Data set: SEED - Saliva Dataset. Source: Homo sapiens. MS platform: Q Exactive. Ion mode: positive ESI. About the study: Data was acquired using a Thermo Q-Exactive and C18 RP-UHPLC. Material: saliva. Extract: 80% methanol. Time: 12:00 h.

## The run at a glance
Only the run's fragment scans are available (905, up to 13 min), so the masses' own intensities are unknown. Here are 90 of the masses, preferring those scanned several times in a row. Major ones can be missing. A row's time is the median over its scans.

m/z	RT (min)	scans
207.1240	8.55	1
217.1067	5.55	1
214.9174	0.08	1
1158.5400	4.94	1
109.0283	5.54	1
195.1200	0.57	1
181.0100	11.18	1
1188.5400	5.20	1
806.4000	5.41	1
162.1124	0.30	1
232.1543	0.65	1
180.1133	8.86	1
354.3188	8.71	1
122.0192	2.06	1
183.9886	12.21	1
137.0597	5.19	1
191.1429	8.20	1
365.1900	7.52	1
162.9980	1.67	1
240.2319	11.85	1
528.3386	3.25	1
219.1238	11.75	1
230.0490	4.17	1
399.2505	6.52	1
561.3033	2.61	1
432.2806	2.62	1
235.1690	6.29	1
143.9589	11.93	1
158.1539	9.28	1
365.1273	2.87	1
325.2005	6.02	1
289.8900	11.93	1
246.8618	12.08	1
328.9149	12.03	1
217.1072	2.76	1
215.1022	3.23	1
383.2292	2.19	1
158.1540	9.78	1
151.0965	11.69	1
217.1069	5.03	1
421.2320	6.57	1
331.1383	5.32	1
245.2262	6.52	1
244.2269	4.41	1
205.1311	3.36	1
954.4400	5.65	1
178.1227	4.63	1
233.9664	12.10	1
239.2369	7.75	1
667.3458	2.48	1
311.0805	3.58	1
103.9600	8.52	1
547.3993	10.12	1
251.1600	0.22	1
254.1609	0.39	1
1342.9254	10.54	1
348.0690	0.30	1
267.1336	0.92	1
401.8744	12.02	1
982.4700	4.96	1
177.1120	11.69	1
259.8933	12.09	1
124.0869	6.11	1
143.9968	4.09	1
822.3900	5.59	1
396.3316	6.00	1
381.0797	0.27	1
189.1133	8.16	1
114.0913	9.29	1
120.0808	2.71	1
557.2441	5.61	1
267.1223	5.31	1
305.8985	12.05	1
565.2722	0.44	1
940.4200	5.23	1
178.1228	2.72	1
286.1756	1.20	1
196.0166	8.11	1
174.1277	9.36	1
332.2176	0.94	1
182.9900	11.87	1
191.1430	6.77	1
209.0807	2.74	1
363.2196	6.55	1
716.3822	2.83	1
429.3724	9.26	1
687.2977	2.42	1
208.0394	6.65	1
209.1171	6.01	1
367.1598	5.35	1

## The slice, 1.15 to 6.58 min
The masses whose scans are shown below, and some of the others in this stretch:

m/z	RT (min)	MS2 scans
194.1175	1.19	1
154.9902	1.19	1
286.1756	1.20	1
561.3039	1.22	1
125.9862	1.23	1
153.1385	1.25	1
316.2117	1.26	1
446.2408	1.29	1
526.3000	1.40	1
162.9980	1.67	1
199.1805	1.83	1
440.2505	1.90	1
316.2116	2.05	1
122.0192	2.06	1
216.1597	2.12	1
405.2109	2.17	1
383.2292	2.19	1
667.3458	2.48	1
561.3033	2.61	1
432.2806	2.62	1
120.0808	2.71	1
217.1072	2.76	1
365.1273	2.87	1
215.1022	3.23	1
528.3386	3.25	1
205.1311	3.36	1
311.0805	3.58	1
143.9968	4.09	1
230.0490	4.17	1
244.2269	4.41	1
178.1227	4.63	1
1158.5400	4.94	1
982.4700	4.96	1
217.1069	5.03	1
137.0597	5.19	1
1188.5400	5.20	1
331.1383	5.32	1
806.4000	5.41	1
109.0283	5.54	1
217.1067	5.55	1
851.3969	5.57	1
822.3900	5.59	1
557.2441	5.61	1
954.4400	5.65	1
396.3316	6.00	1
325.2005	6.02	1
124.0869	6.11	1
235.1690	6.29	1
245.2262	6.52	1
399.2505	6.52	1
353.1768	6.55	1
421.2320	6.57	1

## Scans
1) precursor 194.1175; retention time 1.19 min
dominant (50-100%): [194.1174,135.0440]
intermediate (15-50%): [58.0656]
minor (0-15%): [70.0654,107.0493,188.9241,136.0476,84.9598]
Tentatively (4-carboxyphenyl)methyl-trimethylazanium, C[N+](C)(C)Cc1ccc(C(=O)O)cc1 (C11H16NO2, [M]+).
Possible structures for C11H16NO2 [M]+ (probability):
- (4-carboxyphenyl)methyl-trimethylazanium, C[N+](C)(C)Cc1ccc(C(=O)O)cc1: 0.57
- (3-carboxyphenyl)methyl-trimethylazanium, C[N+](C)(C)Cc1cccc(C(=O)O)c1: 0.06
- none of these: 0.37
Peak formulas, by exact mass:
- 58.0656 = C3H8N+
- 70.0654 = C4H8N+
- 107.0493 = C7H7O+ (C4H9NO lost)
- 135.0440 = C8H7O2+ (C3H9N lost)
- 194.1174 = C11H16NO2+ precursor

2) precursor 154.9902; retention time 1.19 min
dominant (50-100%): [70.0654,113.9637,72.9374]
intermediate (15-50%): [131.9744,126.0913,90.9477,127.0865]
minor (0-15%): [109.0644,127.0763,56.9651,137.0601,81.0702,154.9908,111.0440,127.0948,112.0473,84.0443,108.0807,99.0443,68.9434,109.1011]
Reads as iron adduct ion (FeC4H7N2O+).

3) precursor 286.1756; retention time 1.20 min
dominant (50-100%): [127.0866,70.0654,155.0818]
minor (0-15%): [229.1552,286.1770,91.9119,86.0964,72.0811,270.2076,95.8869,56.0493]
C13H24N3O4+; most likely C13H23N3O4 as [M+H]+. No structure assigned.
Possible structures for C13H23N3O4 [M+H]+ (probability):
- Gly-Pro-Ile, CCC(C)C(NC(=O)C1CCCN1C(=O)CN)C(=O)O: 0.16
- Gly-Pro-Leu, CC(C)CC(NC(=O)C1CCCN1C(=O)CN)C(=O)O: 0.10
- none of these: 0.74
Peak formulas, by exact mass:
- 56.0493 = C3H6N+
- 70.0654 = C4H8N+
- 72.0811 = C4H10N+
- 86.0964 = C5H12N+
- 127.0866 = C6H11N2O+
- 155.0818 = C7H11N2O2+
- 229.1552 = C11H21N2O3+ (C2H3NO lost)
- 286.1770 = C13H24N3O4+ precursor

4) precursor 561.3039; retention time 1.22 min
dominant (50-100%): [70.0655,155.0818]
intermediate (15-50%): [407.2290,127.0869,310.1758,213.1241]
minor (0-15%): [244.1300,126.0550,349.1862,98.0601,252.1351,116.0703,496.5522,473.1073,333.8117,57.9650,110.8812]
C27H41N6O7+; most likely C27H40N6O7 as [M+H]+. No structure assigned.
Peak formulas, by exact mass:
- 70.0655 = C4H8N+
- 98.0601 = C5H8NO+
- 116.0703 = C5H10NO2+
- 126.0550 = C6H8NO2+
- 127.0869 = C6H11N2O+
- 155.0818 = C7H11N2O2+
- 213.1241 = C10H17N2O3+
- 244.1300 = C10H18N3O4+
- 252.1351 = C12H18N3O3+
- 310.1758 = C15H24N3O4+
- 349.1862 = C17H25N4O4+
- 407.2290 = C20H31N4O5+

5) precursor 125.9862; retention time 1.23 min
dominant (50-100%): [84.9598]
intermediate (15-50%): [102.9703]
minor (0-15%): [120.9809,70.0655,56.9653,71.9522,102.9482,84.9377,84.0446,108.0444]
Reads as calcium adduct ion (CaC3H4NO2+).

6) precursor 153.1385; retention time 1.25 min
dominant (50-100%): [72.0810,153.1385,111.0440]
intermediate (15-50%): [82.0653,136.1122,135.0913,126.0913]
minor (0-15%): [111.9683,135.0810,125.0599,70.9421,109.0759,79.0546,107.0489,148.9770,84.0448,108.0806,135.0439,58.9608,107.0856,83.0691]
The ion is C9H17N2+.
Peak formulas, by exact mass:
- 72.0810 = C4H10N+ (C5H7N lost)
- 79.0546 = C6H7+ (C3H10N2 lost)
- 82.0653 = C5H8N+ (C4H9N lost)
- 109.0759 = C6H9N2+ (C3H8 lost)
- 136.1122 = C9H14N+ (NH3 lost)
- 153.1385 = C9H17N2+ precursor

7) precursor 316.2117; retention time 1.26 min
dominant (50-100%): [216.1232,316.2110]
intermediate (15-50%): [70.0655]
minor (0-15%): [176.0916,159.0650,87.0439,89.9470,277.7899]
C16H30NO5+; most likely C16H29NO5 as [M+H]+. No structure assigned.
Possible structures for C16H29NO5 [M+H]+ (probability):
- C=C(CC(=O)OC)OOCCN1C(C)(C)CC(O)CC1(C)C: 0.10
- COC(=O)CCC(=O)OCCN1C(C)(C)CC(O)CC1(C)C: 0.05
- none of these: 0.85
Peak formulas, by exact mass:
- 70.0655 = C4H8N+
- 87.0439 = C4H7O2+
- 159.0650 = C7H11O4+
- 176.0916 = C7H14NO4+
- 216.1232 = C10H18NO4+
- 316.2110 = C16H30NO5+ precursor

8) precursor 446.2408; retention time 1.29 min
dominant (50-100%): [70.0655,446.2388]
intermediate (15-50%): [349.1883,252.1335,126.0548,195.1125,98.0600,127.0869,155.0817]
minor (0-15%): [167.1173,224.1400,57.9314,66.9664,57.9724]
C22H32N5O5+; most likely C22H31N5O5 as [M+H]+. No structure assigned. Likely class: Carboxylic acids and derivatives.
Possible structures for C22H31N5O5 [M+H]+ (probability):
- O=C1NCC(=O)N2CCCC2C(=O)N2CCCC2C(=O)N2CCCC2C(=O)N2CCCC12 (in silico): 0.20
- none of these: 0.80
Peak formulas, by exact mass:
- 70.0655 = C4H8N+
- 98.0600 = C5H8NO+
- 126.0548 = C6H8NO2+
- 127.0869 = C6H11N2O+
- 155.0817 = C7H11N2O2+
- 167.1173 = C9H15N2O+
- 195.1125 = C10H15N2O2+
- 224.1400 = C11H18N3O2+
- 252.1335 = C12H18N3O3+
- 446.2388 = C22H32N5O5+ precursor

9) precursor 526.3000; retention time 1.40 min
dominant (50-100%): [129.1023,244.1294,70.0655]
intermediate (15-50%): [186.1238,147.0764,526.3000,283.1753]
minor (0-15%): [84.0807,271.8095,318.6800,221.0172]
C23H40N7O7+; most likely C23H39N7O7 as [M+H]+. No structure assigned.
Possible structures for C23H39N7O7 [M+H]+ (probability):
- NCCCCC(NC(=O)CNC(=O)C1CCCN1)C(=O)N1CCCC1C(=O)NC(CCC(N)=O)C(=O)O (in silico): 0.17
- NCCCCC(NC(=O)C1CCCN1C(=O)CN)C(=O)N1CCCC1C(=O)NC(CCC(N)=O)C(=O)O (in silico): 0.03
- none of these: 0.80
Peak formulas, by exact mass:
- 70.0655 = C4H8N+
- 84.0807 = C5H10N+
- 129.1023 = C6H13N2O+
- 147.0764 = C5H11N2O3+
- 186.1238 = C8H16N3O2+
- 244.1294 = C10H18N3O4+
- 526.3000 = C23H40N7O7+ precursor

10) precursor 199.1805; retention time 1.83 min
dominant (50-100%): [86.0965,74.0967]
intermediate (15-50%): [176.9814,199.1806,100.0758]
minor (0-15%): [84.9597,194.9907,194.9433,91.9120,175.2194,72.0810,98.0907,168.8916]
The ion is C11H23N2O+.
Peak formulas, by exact mass:
- 72.0810 = C4H10N+
- 74.0967 = C4H12N+
- 86.0965 = C5H12N+
- 100.0758 = C5H10NO+ (C6H13N lost)
- 199.1806 = C11H23N2O+ precursor

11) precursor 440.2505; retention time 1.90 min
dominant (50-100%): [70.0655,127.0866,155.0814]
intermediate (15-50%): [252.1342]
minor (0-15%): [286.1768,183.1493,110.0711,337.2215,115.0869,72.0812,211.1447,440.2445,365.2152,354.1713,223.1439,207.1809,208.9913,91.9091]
C20H34N5O6+; most likely C20H33N5O6 as [M+H]+. No structure assigned. Likely class: Polypeptides.
Possible structures for C20H33N5O6 [M+H]+ (probability):
- CCC(C)C(NC(=O)C1CCCN1C(=O)C1CCCN1C(=O)CN)C(=O)NCC(=O)O (in silico): 0.08
- CC(C)CC(NC(=O)C1CCCN1C(=O)C1CCCN1C(=O)CN)C(=O)NCC(=O)O (in silico): 0.04
- none of these: 0.88
Peak formulas, by exact mass:
- 70.0655 = C4H8N+
- 110.0711 = C5H8N3+
- 127.0866 = C6H11N2O+
- 155.0814 = C7H11N2O2+
- 183.1493 = C10H19N2O+
- 252.1342 = C12H18N3O3+
- 286.1768 = C13H24N3O4+

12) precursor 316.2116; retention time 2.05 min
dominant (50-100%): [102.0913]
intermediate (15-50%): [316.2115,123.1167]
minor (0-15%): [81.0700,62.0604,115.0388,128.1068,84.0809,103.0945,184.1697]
C16H30NO5+; most likely C16H29NO5 as [M+H]+. No structure assigned. Likely class: Fatty Acyls.
Possible structures for C16H29NO5 [M+H]+ (probability):
- COC(=O)CCC(=O)OCCN1C(C)(C)CC(O)CC1(C)C: 0.11
- CC1(C)CC(OC(=O)CCCC(=O)O)CC(C)(C)N1CCO (in silico): 0.03
- COC(=O)CCC(=O)OC1CC(C)(C)N(CCO)C(C)(C)C1 (in silico): 0.03
- none of these: 0.83
Peak formulas, by exact mass:
- 62.0604 = C2H8NO+
- 81.0700 = C6H9+
- 102.0913 = C5H12NO+
- 115.0388 = C5H7O3+
- 123.1167 = C9H15+
- 316.2115 = C16H30NO5+ precursor

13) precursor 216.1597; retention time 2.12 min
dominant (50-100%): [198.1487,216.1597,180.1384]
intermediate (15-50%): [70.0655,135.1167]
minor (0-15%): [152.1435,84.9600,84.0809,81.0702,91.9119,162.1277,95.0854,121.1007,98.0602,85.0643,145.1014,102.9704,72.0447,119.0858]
Level 3: related to the [M+H]+ ion of swainsonine, OC1CN2CCCC(O)C2C1O, with +C3H6 (+42.0470 Da). (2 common, 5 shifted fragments) Formula C11H21NO3, [M+H]+. The formula is firmer than the structure.
Peak formulas, by exact mass:
- 70.0655 = C4H8N+
- 81.0702 = C6H9+
- 84.0809 = C5H10N+
- 121.1007 = C9H13+
- 135.1167 = C10H15+
- 152.1435 = C10H18N+ (CH2O2 + H2O lost)
- 162.1277 = C11H16N+ (3 H2O lost)
- 180.1384 = C11H18NO+ (2 H2O lost)
- 198.1487 = C11H20NO2+ (H2O lost)
- 216.1597 = C11H22NO3+ precursor

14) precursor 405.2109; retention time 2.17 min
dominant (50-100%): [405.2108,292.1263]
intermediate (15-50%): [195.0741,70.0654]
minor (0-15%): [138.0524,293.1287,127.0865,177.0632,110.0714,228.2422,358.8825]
C18H30N4NaO5+; most likely C18H30N4O5 as [M+Na]+. No structure assigned. Likely class: Polypeptides.
Possible structures for C18H30N4O5 [M+Na]+ (probability):
- CC(C)CC(NC(=O)C1CCCN1C(=O)C1CCCN1C(=O)CN)C(=O)O (in silico): 0.09
- CCC(C)C(NC(=O)C1CCCN1C(=O)C1CCCN1C(=O)CN)C(=O)O (in silico): 0.07
- none of these: 0.84
Peak formulas, by exact mass:
- 70.0654 = C4H8N+
- 138.0524 = C5H9NNaO2+
- 195.0741 = C7H12N2NaO3+
- 292.1263 = C12H19N3NaO4+
- 405.2108 = C18H30N4NaO5+ precursor

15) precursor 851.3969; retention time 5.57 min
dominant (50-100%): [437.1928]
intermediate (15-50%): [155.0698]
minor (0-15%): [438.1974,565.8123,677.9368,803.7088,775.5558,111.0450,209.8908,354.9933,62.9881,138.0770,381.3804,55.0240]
The ion is C48H60NaO12+. Likely class: Steroids and steroid derivatives.
Peak formulas, by exact mass:
- 155.0698 = C8H11O3+
- 437.1928 = C24H30NaO6+

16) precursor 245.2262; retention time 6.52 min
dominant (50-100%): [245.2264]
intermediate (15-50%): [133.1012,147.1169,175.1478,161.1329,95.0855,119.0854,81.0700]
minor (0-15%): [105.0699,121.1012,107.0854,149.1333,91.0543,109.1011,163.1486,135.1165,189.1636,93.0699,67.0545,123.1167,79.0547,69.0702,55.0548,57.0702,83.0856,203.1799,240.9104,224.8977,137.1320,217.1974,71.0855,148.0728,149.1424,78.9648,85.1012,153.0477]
The ion is C18H29+.
Peak formulas, by exact mass:
- 55.0548 = C4H7+
- 57.0702 = C4H9+
- 67.0545 = C5H7+
- 69.0702 = C5H9+
- 71.0855 = C5H11+
- 79.0547 = C6H7+
- 81.0700 = C6H9+
- 83.0856 = C6H11+
- 85.1012 = C6H13+
- 91.0543 = C7H7+
- 93.0699 = C7H9+
- 95.0855 = C7H11+
- 105.0699 = C8H9+
- 107.0854 = C8H11+
- 109.1011 = C8H13+
- 119.0854 = C9H11+
- 121.1012 = C9H13+
- 123.1167 = C9H15+
- 133.1012 = C10H13+
- 135.1165 = C10H15+
- 137.1320 = C10H17+
- 147.1169 = C11H15+ (C7H14 lost)
- 149.1333 = C11H17+ (C7H12 lost)
- 161.1329 = C12H17+ (C6H12 lost)
- 163.1486 = C12H19+ (C6H10 lost)
- 175.1478 = C13H19+ (C5H10 lost)
- 189.1636 = C14H21+ (C4H8 lost)
- 203.1799 = C15H23+ (C3H6 lost)
- 245.2264 = C18H29+ precursor

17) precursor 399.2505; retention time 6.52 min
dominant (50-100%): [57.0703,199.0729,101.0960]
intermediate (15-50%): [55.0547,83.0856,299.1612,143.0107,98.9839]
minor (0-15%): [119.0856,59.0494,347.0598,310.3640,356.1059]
The ion is C18H40O7P+. Likely class: Organic phosphoric acids and derivatives.
Peak formulas, by exact mass:
- 55.0547 = C4H7+
- 57.0703 = C4H9+
- 59.0494 = C3H7O+
- 83.0856 = C6H11+
- 98.9839 = H4O4P+
- 101.0960 = C6H13O+
- 119.0856 = C9H11+
- 143.0107 = C2H8O5P+
- 199.0729 = C6H16O5P+
- 299.1612 = C12H28O6P+

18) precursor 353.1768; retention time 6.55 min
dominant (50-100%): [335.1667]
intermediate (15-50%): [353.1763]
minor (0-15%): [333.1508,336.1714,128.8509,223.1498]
Best ion formula, uncertain: C20H22FN4O+.
Peak formulas, by exact mass:
- 335.1667 = C20H20FN4+ (H2O lost)
- 353.1763 = C20H22FN4O+ precursor

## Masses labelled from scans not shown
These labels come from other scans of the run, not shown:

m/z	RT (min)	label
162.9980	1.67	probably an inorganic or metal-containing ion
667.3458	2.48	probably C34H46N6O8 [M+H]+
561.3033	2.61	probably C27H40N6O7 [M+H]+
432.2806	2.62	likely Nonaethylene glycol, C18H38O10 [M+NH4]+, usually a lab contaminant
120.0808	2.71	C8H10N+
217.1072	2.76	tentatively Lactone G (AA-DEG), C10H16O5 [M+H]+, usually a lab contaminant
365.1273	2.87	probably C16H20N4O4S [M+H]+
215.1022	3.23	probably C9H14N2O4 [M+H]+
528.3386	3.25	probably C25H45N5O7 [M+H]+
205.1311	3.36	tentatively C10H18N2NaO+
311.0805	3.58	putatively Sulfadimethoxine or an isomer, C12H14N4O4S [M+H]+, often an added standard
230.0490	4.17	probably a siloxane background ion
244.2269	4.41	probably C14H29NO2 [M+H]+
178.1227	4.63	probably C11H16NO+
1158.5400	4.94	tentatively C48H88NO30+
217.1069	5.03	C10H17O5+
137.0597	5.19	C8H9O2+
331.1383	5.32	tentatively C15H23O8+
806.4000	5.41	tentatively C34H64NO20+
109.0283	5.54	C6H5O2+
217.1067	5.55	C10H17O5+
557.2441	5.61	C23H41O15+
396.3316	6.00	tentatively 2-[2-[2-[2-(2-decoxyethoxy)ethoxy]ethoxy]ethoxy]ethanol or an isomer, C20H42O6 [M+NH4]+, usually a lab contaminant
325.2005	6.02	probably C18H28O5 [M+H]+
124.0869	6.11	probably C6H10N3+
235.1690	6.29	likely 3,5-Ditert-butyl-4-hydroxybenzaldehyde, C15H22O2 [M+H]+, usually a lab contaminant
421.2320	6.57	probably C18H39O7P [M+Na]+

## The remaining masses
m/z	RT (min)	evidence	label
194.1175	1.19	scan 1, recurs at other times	tentatively (4-carboxyphenyl)methyl-trimethylazanium, C11H16NO2 [M]+, usually a lab contaminant (perhaps background, or a peak's tail)
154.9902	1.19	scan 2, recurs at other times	probably an iron adduct ion (perhaps background, or a peak's tail)
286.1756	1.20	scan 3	probably C13H23N3O4 [M+H]+
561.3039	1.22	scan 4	probably C27H40N6O7 [M+H]+
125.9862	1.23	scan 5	probably a calcium adduct ion
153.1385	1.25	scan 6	C9H17N2+
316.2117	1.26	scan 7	probably C16H29NO5 [M+H]+
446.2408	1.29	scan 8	probably C22H31N5O5 [M+H]+
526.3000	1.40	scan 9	probably C23H39N7O7 [M+H]+
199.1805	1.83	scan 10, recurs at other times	C11H23N2O+ (perhaps background, or a peak's tail)
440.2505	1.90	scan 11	probably C20H33N5O6 [M+H]+
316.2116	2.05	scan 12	probably C16H29NO5 [M+H]+
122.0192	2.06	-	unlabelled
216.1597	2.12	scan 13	probably C11H21NO3 [M+H]+
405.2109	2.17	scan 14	probably C18H30N4O5 [M+Na]+
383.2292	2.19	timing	probably [M+H]+ of the molecule that gives 405.2109 (C18H30N4O5)
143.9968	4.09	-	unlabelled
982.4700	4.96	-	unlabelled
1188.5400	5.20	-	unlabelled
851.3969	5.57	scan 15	C48H60NaO12+
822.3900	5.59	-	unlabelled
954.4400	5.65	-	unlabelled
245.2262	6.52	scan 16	C18H29+
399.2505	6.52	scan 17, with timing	probably [M+H]+ of the molecule that gives 421.2320 (C18H39O7P)
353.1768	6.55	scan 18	tentatively C20H22FN4O+

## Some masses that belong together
- At 2.17 min, 2 masses probably come from one molecule, C18H30N4O5: 405.2109 [M+Na]+ and 383.2292 [M+H]+.
- At 6.57 min, 2 masses probably come from one molecule, C18H39O7P: 421.2320 [M+Na]+ and 399.2505 [M+H]+.